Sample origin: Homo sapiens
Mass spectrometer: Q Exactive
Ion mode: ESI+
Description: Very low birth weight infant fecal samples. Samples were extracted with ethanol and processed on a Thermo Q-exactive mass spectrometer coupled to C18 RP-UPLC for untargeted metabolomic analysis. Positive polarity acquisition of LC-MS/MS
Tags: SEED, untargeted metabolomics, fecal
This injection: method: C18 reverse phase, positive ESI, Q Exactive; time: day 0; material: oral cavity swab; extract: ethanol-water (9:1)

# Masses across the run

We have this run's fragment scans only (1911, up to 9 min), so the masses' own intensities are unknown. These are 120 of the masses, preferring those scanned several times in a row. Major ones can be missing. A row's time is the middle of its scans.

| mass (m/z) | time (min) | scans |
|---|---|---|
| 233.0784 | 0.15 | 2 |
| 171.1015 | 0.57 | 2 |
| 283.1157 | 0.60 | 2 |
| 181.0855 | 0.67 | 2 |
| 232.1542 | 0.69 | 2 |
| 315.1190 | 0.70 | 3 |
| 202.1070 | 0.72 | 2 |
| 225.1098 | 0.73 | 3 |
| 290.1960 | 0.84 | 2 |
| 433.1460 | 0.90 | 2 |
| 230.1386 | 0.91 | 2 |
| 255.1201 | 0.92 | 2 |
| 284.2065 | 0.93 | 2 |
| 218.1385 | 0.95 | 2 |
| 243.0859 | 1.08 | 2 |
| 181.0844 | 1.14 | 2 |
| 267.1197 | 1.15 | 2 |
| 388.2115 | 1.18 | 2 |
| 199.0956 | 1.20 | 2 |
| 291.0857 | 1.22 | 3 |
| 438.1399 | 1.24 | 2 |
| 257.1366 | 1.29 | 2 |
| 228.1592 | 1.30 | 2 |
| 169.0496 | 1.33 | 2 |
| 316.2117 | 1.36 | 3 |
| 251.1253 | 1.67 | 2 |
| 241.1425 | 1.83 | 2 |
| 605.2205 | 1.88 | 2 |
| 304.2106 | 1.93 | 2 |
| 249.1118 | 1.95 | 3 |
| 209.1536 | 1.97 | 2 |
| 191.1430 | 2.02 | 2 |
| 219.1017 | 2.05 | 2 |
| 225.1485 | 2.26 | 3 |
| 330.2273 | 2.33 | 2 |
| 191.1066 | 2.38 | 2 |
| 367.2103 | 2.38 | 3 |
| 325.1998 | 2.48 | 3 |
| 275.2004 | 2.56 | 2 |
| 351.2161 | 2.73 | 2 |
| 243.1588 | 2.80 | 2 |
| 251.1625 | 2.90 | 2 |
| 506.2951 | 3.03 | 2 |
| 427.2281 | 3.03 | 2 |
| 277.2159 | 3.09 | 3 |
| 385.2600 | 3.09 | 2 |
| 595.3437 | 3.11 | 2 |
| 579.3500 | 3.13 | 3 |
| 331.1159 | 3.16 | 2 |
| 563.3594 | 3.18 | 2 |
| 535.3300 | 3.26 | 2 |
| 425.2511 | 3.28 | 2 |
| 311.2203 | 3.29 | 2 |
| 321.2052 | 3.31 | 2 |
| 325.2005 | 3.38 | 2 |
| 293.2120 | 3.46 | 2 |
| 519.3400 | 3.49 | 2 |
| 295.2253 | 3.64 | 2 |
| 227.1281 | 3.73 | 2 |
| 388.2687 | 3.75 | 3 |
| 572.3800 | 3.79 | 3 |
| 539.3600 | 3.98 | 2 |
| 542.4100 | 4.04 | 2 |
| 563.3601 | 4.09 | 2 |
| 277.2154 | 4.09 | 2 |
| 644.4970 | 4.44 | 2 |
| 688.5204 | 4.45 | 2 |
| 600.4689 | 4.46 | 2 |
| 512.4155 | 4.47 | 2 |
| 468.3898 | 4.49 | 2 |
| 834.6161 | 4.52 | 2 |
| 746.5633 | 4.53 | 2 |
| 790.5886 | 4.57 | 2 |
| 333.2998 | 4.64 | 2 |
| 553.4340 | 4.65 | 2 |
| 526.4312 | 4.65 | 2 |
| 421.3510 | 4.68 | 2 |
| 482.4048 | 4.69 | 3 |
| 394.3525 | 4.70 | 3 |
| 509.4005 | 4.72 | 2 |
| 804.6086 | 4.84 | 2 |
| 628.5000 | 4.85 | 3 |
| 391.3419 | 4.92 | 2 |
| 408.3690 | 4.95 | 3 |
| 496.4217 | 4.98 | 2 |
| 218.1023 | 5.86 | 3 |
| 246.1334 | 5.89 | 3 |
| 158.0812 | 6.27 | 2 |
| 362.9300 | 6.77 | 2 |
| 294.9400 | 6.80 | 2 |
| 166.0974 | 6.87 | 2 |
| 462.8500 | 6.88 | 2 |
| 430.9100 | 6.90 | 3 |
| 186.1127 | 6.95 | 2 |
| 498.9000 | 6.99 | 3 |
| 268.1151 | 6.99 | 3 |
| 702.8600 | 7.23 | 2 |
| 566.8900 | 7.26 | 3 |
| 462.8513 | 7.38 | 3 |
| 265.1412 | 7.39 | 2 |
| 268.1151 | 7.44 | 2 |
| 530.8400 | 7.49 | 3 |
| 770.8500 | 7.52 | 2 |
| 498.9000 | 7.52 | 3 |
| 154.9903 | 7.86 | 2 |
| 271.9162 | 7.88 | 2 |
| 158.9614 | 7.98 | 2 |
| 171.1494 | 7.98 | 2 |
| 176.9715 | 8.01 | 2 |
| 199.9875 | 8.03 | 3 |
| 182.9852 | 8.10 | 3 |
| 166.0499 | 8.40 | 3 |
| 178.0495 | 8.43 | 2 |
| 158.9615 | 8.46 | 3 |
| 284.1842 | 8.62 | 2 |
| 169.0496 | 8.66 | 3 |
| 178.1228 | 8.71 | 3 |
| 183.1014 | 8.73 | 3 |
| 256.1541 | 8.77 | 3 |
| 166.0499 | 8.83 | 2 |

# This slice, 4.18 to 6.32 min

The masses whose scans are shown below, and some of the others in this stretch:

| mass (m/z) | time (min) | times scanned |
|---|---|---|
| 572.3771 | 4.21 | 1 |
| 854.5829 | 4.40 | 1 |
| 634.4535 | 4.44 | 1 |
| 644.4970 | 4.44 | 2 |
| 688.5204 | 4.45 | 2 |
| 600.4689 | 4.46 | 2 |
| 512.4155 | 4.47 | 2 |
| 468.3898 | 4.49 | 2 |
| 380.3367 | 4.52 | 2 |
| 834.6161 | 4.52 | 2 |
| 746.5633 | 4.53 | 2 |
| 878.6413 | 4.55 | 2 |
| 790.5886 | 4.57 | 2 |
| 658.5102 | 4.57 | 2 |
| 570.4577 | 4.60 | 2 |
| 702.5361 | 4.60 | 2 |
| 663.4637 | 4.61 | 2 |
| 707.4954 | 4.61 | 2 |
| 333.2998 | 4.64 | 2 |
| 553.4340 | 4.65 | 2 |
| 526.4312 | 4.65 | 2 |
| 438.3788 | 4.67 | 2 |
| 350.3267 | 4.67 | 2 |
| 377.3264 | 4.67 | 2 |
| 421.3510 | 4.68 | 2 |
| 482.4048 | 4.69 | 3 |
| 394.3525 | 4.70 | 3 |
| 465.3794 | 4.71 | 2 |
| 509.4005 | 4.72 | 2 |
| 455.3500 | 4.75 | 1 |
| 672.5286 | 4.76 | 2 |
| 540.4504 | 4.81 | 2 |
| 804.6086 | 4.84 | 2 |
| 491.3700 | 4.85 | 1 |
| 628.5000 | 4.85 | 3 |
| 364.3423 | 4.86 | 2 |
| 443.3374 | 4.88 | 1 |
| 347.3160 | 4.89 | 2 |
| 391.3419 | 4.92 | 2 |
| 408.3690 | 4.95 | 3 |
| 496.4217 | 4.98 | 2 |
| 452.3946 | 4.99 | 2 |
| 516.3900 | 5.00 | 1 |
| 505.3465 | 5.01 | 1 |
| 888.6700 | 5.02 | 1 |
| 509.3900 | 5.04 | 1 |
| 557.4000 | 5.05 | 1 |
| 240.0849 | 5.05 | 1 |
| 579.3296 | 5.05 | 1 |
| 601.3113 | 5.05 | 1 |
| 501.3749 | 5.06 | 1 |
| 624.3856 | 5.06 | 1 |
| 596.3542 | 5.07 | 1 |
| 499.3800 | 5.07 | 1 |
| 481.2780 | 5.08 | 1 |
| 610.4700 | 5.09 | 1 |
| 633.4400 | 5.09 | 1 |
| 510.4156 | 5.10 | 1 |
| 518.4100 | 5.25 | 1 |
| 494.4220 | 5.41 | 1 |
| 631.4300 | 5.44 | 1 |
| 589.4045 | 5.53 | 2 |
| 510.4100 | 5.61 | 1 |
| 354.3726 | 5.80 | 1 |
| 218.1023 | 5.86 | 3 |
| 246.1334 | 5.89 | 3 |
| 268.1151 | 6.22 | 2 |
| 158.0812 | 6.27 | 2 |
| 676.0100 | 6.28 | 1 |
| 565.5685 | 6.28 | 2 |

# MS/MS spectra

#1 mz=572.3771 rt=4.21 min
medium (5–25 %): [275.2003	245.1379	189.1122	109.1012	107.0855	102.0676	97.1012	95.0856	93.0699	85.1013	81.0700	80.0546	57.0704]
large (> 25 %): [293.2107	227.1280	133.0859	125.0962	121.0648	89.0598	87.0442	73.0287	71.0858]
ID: Tentative composition C30H54NO9+. The call may need more than this one scan.
Peaks:
57.0704 C4H9+
71.0858 C5H11+
73.0287 C3H5O2+
81.0700 C6H9+
85.1013 C6H13+
87.0442 C4H7O2+
89.0598 C4H9O2+
93.0699 C7H9+
95.0856 C7H11+
97.1012 C7H13+
107.0855 C8H11+
109.1012 C8H13+
121.0648 C8H9O+
133.0859 C6H13O3+
189.1122 C9H17O4+
227.1280 C12H19O4+
245.1379 C12H21O5+
275.2003 C18H27O2+
293.2107 C18H29O3+

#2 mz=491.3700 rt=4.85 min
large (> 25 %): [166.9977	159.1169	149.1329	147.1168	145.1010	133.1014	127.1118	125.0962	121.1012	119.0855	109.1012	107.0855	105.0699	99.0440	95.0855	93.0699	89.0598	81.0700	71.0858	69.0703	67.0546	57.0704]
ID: Composition C30H51O5+; not identified further.
Peaks:
57.0704 C4H9+
67.0546 C5H7+
69.0703 C5H9+
71.0858 C5H11+
81.0700 C6H9+
93.0699 C7H9+
95.0855 C7H11+
99.0440 C5H7O2+
105.0699 C8H9+
107.0855 C8H11+
109.1012 C8H13+
119.0855 C9H11+
127.1118 C8H15O+
133.1014 C10H13+
145.1010 C11H13+
147.1168 C11H15+
149.1329 C11H17+
159.1169 C12H15+

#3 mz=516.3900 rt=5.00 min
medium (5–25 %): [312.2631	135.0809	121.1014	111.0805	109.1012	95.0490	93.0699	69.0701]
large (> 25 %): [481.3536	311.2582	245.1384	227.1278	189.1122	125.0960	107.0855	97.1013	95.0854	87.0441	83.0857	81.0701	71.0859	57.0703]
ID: Tentative composition C28H54NO7+.
Peaks:
57.0703 C4H9+
69.0701 C5H9+
71.0859 C5H11+
81.0701 C6H9+
83.0857 C6H11+
87.0441 C4H7O2+
93.0699 C7H9+
95.0490 C6H7O+
95.0854 C7H11+
97.1013 C7H13+
107.0855 C8H11+
109.1012 C8H13+
111.0805 C7H11O+
189.1122 C9H17O4+
227.1278 C12H19O4+
245.1384 C12H21O5+
311.2582 C19H35O3+
481.3536 C28H49O6+ loss of H2O + NH3

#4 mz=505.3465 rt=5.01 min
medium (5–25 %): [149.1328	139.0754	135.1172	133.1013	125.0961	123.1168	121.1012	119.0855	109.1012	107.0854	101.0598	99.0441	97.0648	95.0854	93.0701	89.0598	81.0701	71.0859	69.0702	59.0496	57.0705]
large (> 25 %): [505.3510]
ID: Tentative composition C28H50NaO6+. Another ion of the same compound would help confirm this.
Peaks:
57.0705 C4H9+
59.0496 C3H7O+
69.0702 C5H9+
71.0859 C5H11+
81.0701 C6H9+
93.0701 C7H9+
95.0854 C7H11+
97.0648 C6H9O+
99.0441 C5H7O2+
101.0598 C5H9O2+
107.0854 C8H11+
109.1012 C8H13+
119.0855 C9H11+
123.1168 C9H15+
133.1013 C10H13+
135.1172 C10H15+
139.0754 C8H11O2+
149.1328 C11H17+
505.3510 C28H50NaO6+ (precursor)

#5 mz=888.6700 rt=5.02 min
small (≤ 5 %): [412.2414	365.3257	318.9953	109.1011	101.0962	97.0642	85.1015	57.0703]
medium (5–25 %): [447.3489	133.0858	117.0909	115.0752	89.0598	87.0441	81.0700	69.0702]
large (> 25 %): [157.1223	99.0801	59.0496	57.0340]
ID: Tentative composition C45H94NO15+.
Candidates for C45H90O15 [M+NH4]+, with the chance of each:
C=CCOC(C)COC(C)COC(C)COC(C)COC(C)COC(C)COC(C)COC(C)COC(C)COC(C)COC(C)COC(C)COC(C)COC(C)CO (in silico), p=0.10
not listed, p=0.90
Peaks:
57.0340 C3H5O+
59.0496 C3H7O+
69.0702 C5H9+
81.0700 C6H9+
85.1015 C6H13+
87.0441 C4H7O2+
89.0598 C4H9O2+
99.0801 C6H11O+
101.0962 C6H13O+
115.0752 C6H11O2+
117.0909 C6H13O2+
133.0858 C6H13O3+
157.1223 C9H17O2+
447.3489 C28H47O4+

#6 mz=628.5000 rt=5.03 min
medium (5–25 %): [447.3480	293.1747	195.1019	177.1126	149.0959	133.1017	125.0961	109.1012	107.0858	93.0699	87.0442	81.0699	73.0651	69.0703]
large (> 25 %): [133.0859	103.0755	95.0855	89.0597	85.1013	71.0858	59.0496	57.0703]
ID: Ion C32H70NO10+, likely [M+NH4]+ of C32H66O10; structure open. Class: Organooxygen compounds.
Peaks:
57.0703 C4H9+
59.0496 C3H7O+
69.0703 C5H9+
71.0858 C5H11+
73.0651 C4H9O+
81.0699 C6H9+
85.1013 C6H13+
87.0442 C4H7O2+
89.0597 C4H9O2+
93.0699 C7H9+
95.0855 C7H11+
103.0755 C5H11O2+
107.0858 C8H11+
109.1012 C8H13+
133.0859 C6H13O3+
133.1017 C10H13+
149.0959 C10H13O+
177.1126 C8H17O4+
195.1019 C11H15O3+
293.1747 C17H25O4+

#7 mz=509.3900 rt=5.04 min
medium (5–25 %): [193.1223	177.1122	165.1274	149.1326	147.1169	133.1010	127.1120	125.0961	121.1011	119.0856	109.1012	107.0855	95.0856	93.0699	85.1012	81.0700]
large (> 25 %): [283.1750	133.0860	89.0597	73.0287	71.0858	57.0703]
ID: Low-mass fragments fit 149.1326 C11H17+, 147.1169 C11H15+, 133.1010 C10H13+, 119.0856 C9H11+, 109.1012 C8H13+, 107.0855 C8H11+, 95.0856 C7H11+, 93.0699 C7H9+, 89.0597 C4H9O2+, 85.1012 C6H13+, 81.0700 C6H9+, 73.0287 C3H5O2+, 71.0858 C5H11+, 57.0703 C4H9+.

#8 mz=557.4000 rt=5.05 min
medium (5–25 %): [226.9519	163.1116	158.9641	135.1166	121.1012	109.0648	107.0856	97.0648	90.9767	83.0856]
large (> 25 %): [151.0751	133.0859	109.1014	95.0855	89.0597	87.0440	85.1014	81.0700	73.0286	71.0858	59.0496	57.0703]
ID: Low-mass fragments fit 135.1166 C10H15+, 109.1014 C8H13+, 107.0856 C8H11+, 95.0855 C7H11+, 89.0597 C4H9O2+, 87.0440 C4H7O2+, 85.1014 C6H13+, 83.0856 C6H11+, 81.0700 C6H9+, 73.0286 C3H5O2+, 71.0858 C5H11+, 59.0496 C3H7O+, 57.0703 C4H9+.

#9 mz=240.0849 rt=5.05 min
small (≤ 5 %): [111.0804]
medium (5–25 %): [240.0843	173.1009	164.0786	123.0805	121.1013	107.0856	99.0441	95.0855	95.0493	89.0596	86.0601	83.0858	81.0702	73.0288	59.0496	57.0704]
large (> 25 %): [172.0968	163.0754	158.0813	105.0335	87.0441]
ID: Low-mass fragments fit 107.0856 C8H11+, 95.0855 C7H11+, 89.0596 C4H9O2+, 87.0441 C4H7O2+, 86.0601 C4H8NO+, 83.0858 C6H11+, 81.0702 C6H9+, 73.0288 C3H5O2+, 59.0496 C3H7O+, 57.0704 C4H9+. Ranked ion formulas (unconfirmed): C11H14NO5+ 0.39.

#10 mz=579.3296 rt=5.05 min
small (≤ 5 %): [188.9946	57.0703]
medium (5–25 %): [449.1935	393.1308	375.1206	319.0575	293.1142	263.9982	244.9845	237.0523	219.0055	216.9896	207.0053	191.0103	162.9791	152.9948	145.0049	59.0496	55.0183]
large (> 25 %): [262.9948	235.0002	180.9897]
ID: Tentative composition C28H52O10P+.
Peaks:
55.0183 C3H3O+
57.0703 C4H9+
59.0496 C3H7O+
145.0049 C5H6O3P+
152.9948 C3H6O5P+
162.9791 C4H4O5P+
180.9897 C4H6O6P+
191.0103 C6H8O5P+
207.0053 C6H8O6P+
216.9896 C7H6O6P+
219.0055 C7H8O6P+
235.0002 C7H8O7P+
237.0523 C8H14O6P+
244.9845 C8H6O7P+
262.9948 C8H8O8P+
293.1142 C12H22O6P+
393.1308 C16H26O9P+
449.1935 C20H34O9P+

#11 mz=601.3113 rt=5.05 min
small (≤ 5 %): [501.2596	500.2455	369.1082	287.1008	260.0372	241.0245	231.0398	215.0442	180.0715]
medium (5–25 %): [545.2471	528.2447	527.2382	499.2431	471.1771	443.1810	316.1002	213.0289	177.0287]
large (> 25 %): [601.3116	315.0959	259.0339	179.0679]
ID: Ion C28H51NaO10P+, likely [M+Na]+ of C28H51O10P; structure open.
Peaks:
177.0287 C4H11NaO4P+
179.0679 C8H12NaO3+
213.0289 C7H11NaO4P+
215.0442 C7H13NaO4P+
231.0398 C7H13NaO5P+
259.0339 C8H13NaO6P+
287.1008 C11H21NaO5P+
315.0959 C12H21NaO6P+
369.1082 C15H23NaO7P+
443.1810 C19H33NaO8P+
471.1771 C20H33NaO9P+
527.2382 C24H41NaO9P+ loss of C4H10O
545.2471 C24H43NaO10P+ loss of C4H8
601.3116 C28H51NaO10P+ (precursor)

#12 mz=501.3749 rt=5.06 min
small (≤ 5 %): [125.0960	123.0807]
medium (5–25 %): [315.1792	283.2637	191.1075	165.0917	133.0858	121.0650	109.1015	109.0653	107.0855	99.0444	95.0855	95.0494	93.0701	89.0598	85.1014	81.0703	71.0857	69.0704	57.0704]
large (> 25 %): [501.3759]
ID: [M+Na]+ of C26H54O7; a weak lead is 3,6,9,12,15,18-Hexaoxadotriacontan-1-ol, CCCCCCCCCCCCCCOCCOCCOCCOCCOCCOCCO or something close to it. Another ion of the same compound would help confirm this.
Peaks:
57.0704 C4H9+
69.0704 C5H9+
71.0857 C5H11+
81.0703 C6H9+
85.1014 C6H13+
93.0701 C7H9+
95.0494 C6H7O+
95.0855 C7H11+
99.0444 C5H7O2+
107.0855 C8H11+
109.0653 C7H9O+
109.1015 C8H13+
121.0650 C8H9O+
165.0917 C10H13O2+
191.1075 C12H15O2+
283.2637 C18H35O2+
315.1792 C14H28NaO6+
501.3759 C26H54NaO7+ (precursor)

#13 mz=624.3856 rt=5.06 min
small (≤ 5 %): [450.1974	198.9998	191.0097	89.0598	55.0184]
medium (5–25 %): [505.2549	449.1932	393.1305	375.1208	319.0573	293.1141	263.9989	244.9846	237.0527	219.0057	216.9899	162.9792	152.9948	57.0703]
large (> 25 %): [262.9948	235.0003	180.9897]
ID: Tentative composition C30H59NO10P+.
Peaks:
55.0184 C3H3O+
57.0703 C4H9+
89.0598 C4H9O2+
152.9948 C3H6O5P+
162.9792 C4H4O5P+
180.9897 C4H6O6P+
191.0097 C6H8O5P+
198.9998 C4H8O7P+
216.9899 C7H6O6P+
219.0057 C7H8O6P+
235.0003 C7H8O7P+
237.0527 C8H14O6P+
244.9846 C8H6O7P+
262.9948 C8H8O8P+
293.1141 C12H22O6P+
319.0573 C12H16O8P+

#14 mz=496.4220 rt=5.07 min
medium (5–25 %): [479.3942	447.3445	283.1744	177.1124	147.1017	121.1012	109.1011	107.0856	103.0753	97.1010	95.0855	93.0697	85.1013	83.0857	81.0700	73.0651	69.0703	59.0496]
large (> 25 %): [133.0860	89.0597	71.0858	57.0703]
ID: Elutes with scan 12, and the two masses fit one molecule, C26H54O7, as [M+Na]+ there and [M+NH4]+ here. [M+NH4]+ of C26H54O7; a weak lead is 3,6,9,12,15,18-Hexaoxadotriacontan-1-ol, CCCCCCCCCCCCCCOCCOCCOCCOCCOCCOCCO or something close to it.
Peaks:
57.0703 C4H9+
59.0496 C3H7O+
69.0703 C5H9+
71.0858 C5H11+
73.0651 C4H9O+
81.0700 C6H9+
83.0857 C6H11+
85.1013 C6H13+
93.0697 C7H9+
95.0855 C7H11+
97.1010 C7H13+
103.0753 C5H11O2+
107.0856 C8H11+
109.1011 C8H13+
147.1017 C7H15O3+
283.1744 C12H27O7+
479.3942 C26H55O7+ loss of NH3

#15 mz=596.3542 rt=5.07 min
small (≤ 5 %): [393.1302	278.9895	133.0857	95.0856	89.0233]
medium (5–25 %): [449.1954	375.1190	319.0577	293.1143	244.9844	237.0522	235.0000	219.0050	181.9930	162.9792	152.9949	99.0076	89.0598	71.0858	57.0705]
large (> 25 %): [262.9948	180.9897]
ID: Appears at about the same time as scan 11, and together they fit one molecule, C28H51O10P, as [M+Na]+ there and [M+NH4]+ here. That would make the ion C28H55NO10P+.
Candidates for C28H51O10P [M+NH4]+, with the chance of each:
CCCCOC(=O)CC(C(=O)OCCCC)P(=O)(OCCCC)C(CC(=O)OCCCC)C(=O)OCCCC (in silico), p=0.16
not listed, p=0.84
Peaks:
57.0705 C4H9+
71.0858 C5H11+
89.0233 C3H5O3+
89.0598 C4H9O2+
95.0856 C7H11+
99.0076 C4H3O3+
133.0857 C6H13O3+
152.9949 C3H6O5P+
162.9792 C4H4O5P+
180.9897 C4H6O6P+
219.0050 C7H8O6P+
235.0000 C7H8O7P+
237.0522 C8H14O6P+
244.9844 C8H6O7P+
262.9948 C8H8O8P+
278.9895 C8H8O9P+
293.1143 C12H22O6P+
319.0577 C12H16O8P+

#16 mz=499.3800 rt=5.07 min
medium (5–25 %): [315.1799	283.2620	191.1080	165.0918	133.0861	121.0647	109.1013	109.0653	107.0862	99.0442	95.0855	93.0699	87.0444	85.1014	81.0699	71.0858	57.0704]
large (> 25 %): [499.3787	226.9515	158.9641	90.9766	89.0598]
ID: Tentative composition C32H51O4+. A better scan would help confirm this.
Peaks:
57.0704 C4H9+
71.0858 C5H11+
81.0699 C6H9+
85.1014 C6H13+
87.0444 C4H7O2+
93.0699 C7H9+
95.0855 C7H11+
99.0442 C5H7O2+
107.0862 C8H11+
109.0653 C7H9O+
109.1013 C8H13+
121.0647 C8H9O+
165.0918 C10H13O2+
191.1080 C12H15O2+
283.2620 C18H35O2+
499.3787 C32H51O4+ (precursor)

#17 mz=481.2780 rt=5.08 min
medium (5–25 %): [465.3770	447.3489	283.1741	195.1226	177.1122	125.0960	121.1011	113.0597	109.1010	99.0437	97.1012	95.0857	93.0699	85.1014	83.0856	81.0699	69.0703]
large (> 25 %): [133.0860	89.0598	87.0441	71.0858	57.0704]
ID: Ion C24H42NaO8+, likely [M+Na]+ of C24H42O8; structure open. Another ion of the same compound would help confirm this.
Peaks:
57.0704 C4H9+
69.0703 C5H9+
71.0858 C5H11+
81.0699 C6H9+
83.0856 C6H11+
85.1014 C6H13+
87.0441 C4H7O2+
89.0598 C4H9O2+
93.0699 C7H9+
95.0857 C7H11+
97.1012 C7H13+
99.0437 C5H7O2+
109.1010 C8H13+
113.0597 C6H9O2+
133.0860 C6H13O3+
177.1122 C8H17O4+
195.1226 C8H19O5+
283.1741 C12H27O7+

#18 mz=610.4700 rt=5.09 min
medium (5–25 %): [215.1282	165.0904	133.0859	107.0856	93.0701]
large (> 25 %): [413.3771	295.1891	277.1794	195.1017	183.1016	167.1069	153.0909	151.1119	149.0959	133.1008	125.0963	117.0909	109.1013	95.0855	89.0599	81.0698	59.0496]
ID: Tentative composition C35H64NO7+.
Candidates for C35H60O7 [M+NH4]+, with the chance of each:
CCCCCCCCCCCCC(O)C1CCC(C(O)CCCCC(=O)CC2CCCC(CC3=CC(C)OC3=O)O2)O1, p=0.20
CCCCCCCCC(O)C1CCC(C2CCC(C(O)CCCCC(=O)CCCCCCCC3=CC(C)OC3=O)O2)O1, p=0.05
not listed, p=0.75
Peaks:
59.0496 C3H7O+
81.0698 C6H9+
93.0701 C7H9+
95.0855 C7H11+
107.0856 C8H11+
109.1013 C8H13+
117.0909 C6H13O2+
133.1008 C10H13+
149.0959 C10H13O+
151.1119 C10H15O+
153.0909 C9H13O2+
165.0904 C10H13O2+
167.1069 C10H15O2+
183.1016 C10H15O3+
195.1017 C11H15O3+
215.1282 C11H19O4+
277.1794 C17H25O3+
295.1891 C17H27O4+
413.3771 C29H49O+

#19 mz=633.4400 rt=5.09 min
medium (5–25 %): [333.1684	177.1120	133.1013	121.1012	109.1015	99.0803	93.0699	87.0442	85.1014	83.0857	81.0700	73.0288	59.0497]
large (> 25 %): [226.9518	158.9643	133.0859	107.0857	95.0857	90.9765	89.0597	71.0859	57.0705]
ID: Low-mass fragments fit 133.1013 C10H13+, 109.1015 C8H13+, 107.0857 C8H11+, 95.0857 C7H11+, 93.0699 C7H9+, 89.0597 C4H9O2+, 87.0442 C4H7O2+, 85.1014 C6H13+, 83.0857 C6H11+, 81.0700 C6H9+, 73.0288 C3H5O2+, 71.0859 C5H11+, 59.0497 C3H7O+, 57.0705 C4H9+.

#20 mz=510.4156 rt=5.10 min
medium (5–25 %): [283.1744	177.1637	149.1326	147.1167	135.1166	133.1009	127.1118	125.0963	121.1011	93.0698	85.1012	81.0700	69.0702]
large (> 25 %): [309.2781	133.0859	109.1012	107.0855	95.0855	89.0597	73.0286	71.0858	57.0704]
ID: Ion C30H56NO5+, likely [M+NH4]+ of C30H52O5; structure open.
Peaks:
57.0704 C4H9+
69.0702 C5H9+
71.0858 C5H11+
73.0286 C3H5O2+
81.0700 C6H9+
85.1012 C6H13+
93.0698 C7H9+
95.0855 C7H11+
107.0855 C8H11+
109.1012 C8H13+
127.1118 C8H15O+
133.1009 C10H13+
135.1166 C10H15+
147.1167 C11H15+
149.1326 C11H17+
177.1637 C13H21+
309.2781 C20H37O2+

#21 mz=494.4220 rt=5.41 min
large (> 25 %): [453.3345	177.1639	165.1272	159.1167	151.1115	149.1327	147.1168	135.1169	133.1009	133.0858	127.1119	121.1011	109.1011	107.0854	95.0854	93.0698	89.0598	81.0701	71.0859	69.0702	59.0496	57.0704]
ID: Composition C30H56NO4+; not identified further. Another ion of the same compound would help confirm this.
Peaks:
57.0704 C4H9+
59.0496 C3H7O+
69.0702 C5H9+
71.0859 C5H11+
81.0701 C6H9+
93.0698 C7H9+
95.0854 C7H11+
107.0854 C8H11+
109.1011 C8H13+
127.1119 C8H15O+
133.1009 C10H13+
135.1169 C10H15+
147.1168 C11H15+
149.1327 C11H17+
151.1115 C10H15O+
159.1167 C12H15+
165.1272 C11H17O+
177.1639 C13H21+

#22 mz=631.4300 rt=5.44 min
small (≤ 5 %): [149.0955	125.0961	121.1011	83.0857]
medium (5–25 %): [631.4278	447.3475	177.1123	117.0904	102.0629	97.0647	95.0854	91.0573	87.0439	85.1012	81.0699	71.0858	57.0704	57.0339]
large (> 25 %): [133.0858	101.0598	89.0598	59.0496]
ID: Low-mass fragments fit 95.0854 C7H11+, 89.0598 C4H9O2+, 87.0439 C4H7O2+, 85.1012 C6H13+, 81.0699 C6H9+, 71.0858 C5H11+, 59.0496 C3H7O+, 57.0704 C4H9+, 57.0339 C3H5O+.

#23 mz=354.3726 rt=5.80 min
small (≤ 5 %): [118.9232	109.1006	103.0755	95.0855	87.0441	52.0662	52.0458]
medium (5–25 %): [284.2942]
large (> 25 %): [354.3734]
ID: Tentative composition C23H48NO+.
Candidates for C23H47NO [M+H]+, with the chance of each:
N-pentan-3-yloctadecanamide, CCCCCCCCCCCCCCCCCC(=O)NC(CC)CC, p=0.07
amylamine-C18:0, CCCCCCCCCCCCCCCCCC(=O)NCCCCC, p=0.03
N-(3-methylbutyl)octadecanamide, CCCCCCCCCCCCCCCCCC(=O)NCCC(C)C, p=0.03
not listed, p=0.87
Peaks:
95.0855 C7H11+
109.1006 C8H13+
284.2942 C18H38NO+ loss of C5H10
354.3734 C23H48NO+ (precursor)

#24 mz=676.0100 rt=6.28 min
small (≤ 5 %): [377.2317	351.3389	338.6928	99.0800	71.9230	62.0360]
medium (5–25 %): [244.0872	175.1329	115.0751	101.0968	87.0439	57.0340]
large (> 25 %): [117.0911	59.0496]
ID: Low-mass fragments fit 101.0968 C6H13O+, 87.0439 C4H7O2+, 59.0496 C3H7O+, 57.0340 C3H5O+.

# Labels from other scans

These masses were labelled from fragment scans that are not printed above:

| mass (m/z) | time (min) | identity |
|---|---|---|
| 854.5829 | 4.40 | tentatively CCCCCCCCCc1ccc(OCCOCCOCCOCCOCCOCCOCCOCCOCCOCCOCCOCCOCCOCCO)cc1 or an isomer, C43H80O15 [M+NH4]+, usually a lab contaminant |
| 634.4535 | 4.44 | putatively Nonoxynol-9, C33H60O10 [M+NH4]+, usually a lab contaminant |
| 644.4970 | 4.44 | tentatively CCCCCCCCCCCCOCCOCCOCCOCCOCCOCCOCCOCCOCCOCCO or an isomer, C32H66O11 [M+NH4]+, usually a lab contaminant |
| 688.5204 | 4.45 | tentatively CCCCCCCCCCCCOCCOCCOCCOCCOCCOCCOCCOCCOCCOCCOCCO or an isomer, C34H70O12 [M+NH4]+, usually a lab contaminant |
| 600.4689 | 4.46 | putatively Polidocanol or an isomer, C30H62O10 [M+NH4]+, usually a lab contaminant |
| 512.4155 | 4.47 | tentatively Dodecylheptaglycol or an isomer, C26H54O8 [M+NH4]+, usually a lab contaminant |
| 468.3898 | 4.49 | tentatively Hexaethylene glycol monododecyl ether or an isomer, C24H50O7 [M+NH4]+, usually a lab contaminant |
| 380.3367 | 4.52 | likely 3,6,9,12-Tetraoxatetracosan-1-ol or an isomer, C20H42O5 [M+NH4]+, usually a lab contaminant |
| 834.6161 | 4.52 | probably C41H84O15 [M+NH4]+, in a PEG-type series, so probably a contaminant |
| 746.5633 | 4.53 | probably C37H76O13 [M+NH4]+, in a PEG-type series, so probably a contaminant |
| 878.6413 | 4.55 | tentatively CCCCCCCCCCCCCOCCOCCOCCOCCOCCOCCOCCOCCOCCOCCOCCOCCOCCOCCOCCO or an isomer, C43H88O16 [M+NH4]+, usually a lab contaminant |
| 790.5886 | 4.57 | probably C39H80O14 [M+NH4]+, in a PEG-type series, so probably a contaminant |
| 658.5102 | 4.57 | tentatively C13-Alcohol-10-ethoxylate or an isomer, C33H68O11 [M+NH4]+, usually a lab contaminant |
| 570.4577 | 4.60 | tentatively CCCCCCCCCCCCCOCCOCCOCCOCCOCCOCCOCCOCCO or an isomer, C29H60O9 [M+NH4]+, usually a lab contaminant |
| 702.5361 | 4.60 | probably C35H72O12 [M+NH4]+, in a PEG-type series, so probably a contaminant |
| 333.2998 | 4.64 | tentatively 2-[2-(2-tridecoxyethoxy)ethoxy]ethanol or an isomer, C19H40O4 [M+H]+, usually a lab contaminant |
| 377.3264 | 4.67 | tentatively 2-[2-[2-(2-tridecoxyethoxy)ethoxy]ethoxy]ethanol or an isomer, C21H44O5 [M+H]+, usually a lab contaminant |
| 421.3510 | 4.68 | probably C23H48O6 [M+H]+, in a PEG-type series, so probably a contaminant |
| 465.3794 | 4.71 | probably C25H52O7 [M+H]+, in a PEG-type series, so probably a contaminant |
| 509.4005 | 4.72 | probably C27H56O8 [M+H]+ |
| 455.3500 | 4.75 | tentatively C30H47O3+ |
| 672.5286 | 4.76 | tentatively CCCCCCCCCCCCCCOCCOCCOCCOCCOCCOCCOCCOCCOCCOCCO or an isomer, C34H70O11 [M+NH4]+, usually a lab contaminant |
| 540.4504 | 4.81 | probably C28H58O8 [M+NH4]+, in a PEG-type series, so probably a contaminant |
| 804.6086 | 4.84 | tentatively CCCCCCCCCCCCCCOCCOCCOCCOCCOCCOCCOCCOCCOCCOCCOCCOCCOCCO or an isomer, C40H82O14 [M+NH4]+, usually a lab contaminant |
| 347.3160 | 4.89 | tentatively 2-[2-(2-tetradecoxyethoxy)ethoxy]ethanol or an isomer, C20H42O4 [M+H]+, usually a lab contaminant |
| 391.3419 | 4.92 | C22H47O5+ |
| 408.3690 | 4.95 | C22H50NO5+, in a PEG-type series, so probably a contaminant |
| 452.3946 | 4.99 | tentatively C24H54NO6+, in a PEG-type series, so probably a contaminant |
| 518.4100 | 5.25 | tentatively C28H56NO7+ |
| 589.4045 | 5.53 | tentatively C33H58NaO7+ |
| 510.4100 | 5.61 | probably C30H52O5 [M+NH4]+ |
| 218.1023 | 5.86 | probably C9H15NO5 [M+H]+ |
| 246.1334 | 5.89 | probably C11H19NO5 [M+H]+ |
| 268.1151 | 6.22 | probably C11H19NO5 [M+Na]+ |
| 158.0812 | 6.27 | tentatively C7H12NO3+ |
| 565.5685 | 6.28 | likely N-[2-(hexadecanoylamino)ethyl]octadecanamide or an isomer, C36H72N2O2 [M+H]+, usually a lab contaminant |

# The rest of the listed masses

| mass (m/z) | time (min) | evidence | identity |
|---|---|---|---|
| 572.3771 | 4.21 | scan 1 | tentatively C30H54NO9+ |
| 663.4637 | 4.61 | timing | probably [M+Na]+ of the molecule that gives 658.5102 (tentatively C13-Alcohol-10-ethoxylate or an isomer), usually a lab contaminant |
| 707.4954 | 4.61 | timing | probably [M+Na]+ of the molecule that gives 702.5361 (C35H72O12), in a PEG-type series, so probably a contaminant |
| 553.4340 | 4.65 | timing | probably [M+H]+ of the molecule that gives 570.4577 (tentatively CCCCCCCCCCCCCOCCOCCOCCOCCOCCOCCOCCOCCO or an isomer), usually a lab contaminant |
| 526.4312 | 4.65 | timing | probably [M+NH4]+ of the molecule that gives 509.4005 (C27H56O8) |
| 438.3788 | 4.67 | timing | probably [M+NH4]+ of the molecule that gives 421.3510 (C23H48O6), in a PEG-type series, so probably a contaminant |
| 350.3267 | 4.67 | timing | probably [M+NH4]+ of the molecule that gives 333.2998 (tentatively 2-[2-(2-tridecoxyethoxy)ethoxy]ethanol or an isomer), usually a lab contaminant |
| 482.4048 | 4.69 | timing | probably [M+NH4]+ of the molecule that gives 465.3794 (C25H52O7), in a PEG-type series, so probably a contaminant |
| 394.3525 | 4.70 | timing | probably [M+NH4]+ of the molecule that gives 377.3264 (C21H44O5), usually a lab contaminant |
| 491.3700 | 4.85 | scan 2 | C30H51O5+ |
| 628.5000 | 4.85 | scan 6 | probably C32H66O10 [M+NH4]+, in a PEG-type series, so probably a contaminant |
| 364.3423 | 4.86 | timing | probably [M+NH4]+ of the molecule that gives 347.3160 (tentatively 2-[2-(2-tetradecoxyethoxy)ethoxy]ethanol or an isomer), usually a lab contaminant |
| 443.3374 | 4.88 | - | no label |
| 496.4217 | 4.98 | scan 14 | tentatively 3,6,9,12,15,18-Hexaoxadotriacontan-1-ol or an isomer, C26H54O7 [M+NH4]+, usually a lab contaminant |
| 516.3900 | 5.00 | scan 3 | tentatively C28H54NO7+ |
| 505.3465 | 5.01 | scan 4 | tentatively C28H50NaO6+ |
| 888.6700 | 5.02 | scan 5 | tentatively C45H94NO15+ |
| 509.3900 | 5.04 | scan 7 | no label |
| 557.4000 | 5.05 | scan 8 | no label |
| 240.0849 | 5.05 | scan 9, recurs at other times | no label (perhaps background, or a peak's tail) |
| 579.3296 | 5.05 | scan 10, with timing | probably [M+H]+ of the molecule that gives 596.3542 (C28H51O10P) |
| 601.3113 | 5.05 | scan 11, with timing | probably [M+Na]+ of the molecule that gives 596.3542 (C28H51O10P) |
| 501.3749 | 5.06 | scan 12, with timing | probably [M+Na]+ of the molecule that gives 496.4217 (tentatively 3,6,9,12,15,18-Hexaoxadotriacontan-1-ol or an isomer), usually a lab contaminant |
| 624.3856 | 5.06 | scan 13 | tentatively C30H59NO10P+ |
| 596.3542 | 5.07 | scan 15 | probably C28H51O10P [M+NH4]+ |
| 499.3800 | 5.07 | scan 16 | tentatively C32H51O4+ |
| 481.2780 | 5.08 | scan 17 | probably C24H42O8 [M+Na]+ |
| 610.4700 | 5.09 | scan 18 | tentatively C35H64NO7+ |
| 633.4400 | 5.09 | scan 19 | no label |
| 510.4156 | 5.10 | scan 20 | probably C30H52O5 [M+NH4]+ |
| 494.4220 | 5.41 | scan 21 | probably C30H56NO4+ |
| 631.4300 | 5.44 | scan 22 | no label |
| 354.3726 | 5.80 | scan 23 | tentatively C23H48NO+ |
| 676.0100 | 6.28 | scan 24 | no label |

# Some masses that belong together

- At 4.57 min, 2 masses probably come from one molecule, tentatively C13-Alcohol-10-ethoxylate or an isomer (C33H68O11), usually a lab contaminant: 658.5102 [M+NH4]+ and 663.4637 [M+Na]+.
- At 4.60 min, 2 masses probably come from one molecule, tentatively CCCCCCCCCCCCCOCCOCCOCCOCCOCCOCCOCCOCCO or an isomer (C29H60O9), usually a lab contaminant: 570.4577 [M+NH4]+ and 553.4340 [M+H]+.
- At 4.60 min, 2 masses probably come from one molecule, C35H72O12, in a PEG-type series, so probably a contaminant: 702.5361 [M+NH4]+ and 707.4954 [M+Na]+.
- At 4.64 min, 2 masses probably come from one molecule, tentatively 2-[2-(2-tridecoxyethoxy)ethoxy]ethanol or an isomer (C19H40O4), usually a lab contaminant: 333.2998 [M+H]+ and 350.3267 [M+NH4]+.
- At 4.67 min, 2 masses probably come from one molecule, tentatively 2-[2-[2-(2-tridecoxyethoxy)ethoxy]ethoxy]ethanol or an isomer (C21H44O5), usually a lab contaminant: 377.3264 [M+H]+ and 394.3525 [M+NH4]+.
- At 4.68 min, 2 masses probably come from one molecule, C23H48O6, in a PEG-type series, so probably a contaminant: 421.3510 [M+H]+ and 438.3788 [M+NH4]+.
- At 4.71 min, 2 masses probably come from one molecule, C25H52O7, in a PEG-type series, so probably a contaminant: 465.3794 [M+H]+ and 482.4048 [M+NH4]+.
- At 4.72 min, 2 masses probably come from one molecule, C27H56O8: 509.4005 [M+H]+ and 526.4312 [M+NH4]+.
- At 4.89 min, 2 masses probably come from one molecule, tentatively 2-[2-(2-tetradecoxyethoxy)ethoxy]ethanol or an isomer (C20H42O4), usually a lab contaminant: 347.3160 [M+H]+ and 364.3423 [M+NH4]+.
- At 4.98 min, 2 masses probably come from one molecule, tentatively 3,6,9,12,15,18-Hexaoxadotriacontan-1-ol or an isomer (C26H54O7), usually a lab contaminant: 496.4217 [M+NH4]+ and 501.3749 [M+Na]+.
- At 5.07 min, 3 masses probably come from one molecule, C28H51O10P: 596.3542 [M+NH4]+, 579.3296 [M+H]+ and 601.3113 [M+Na]+.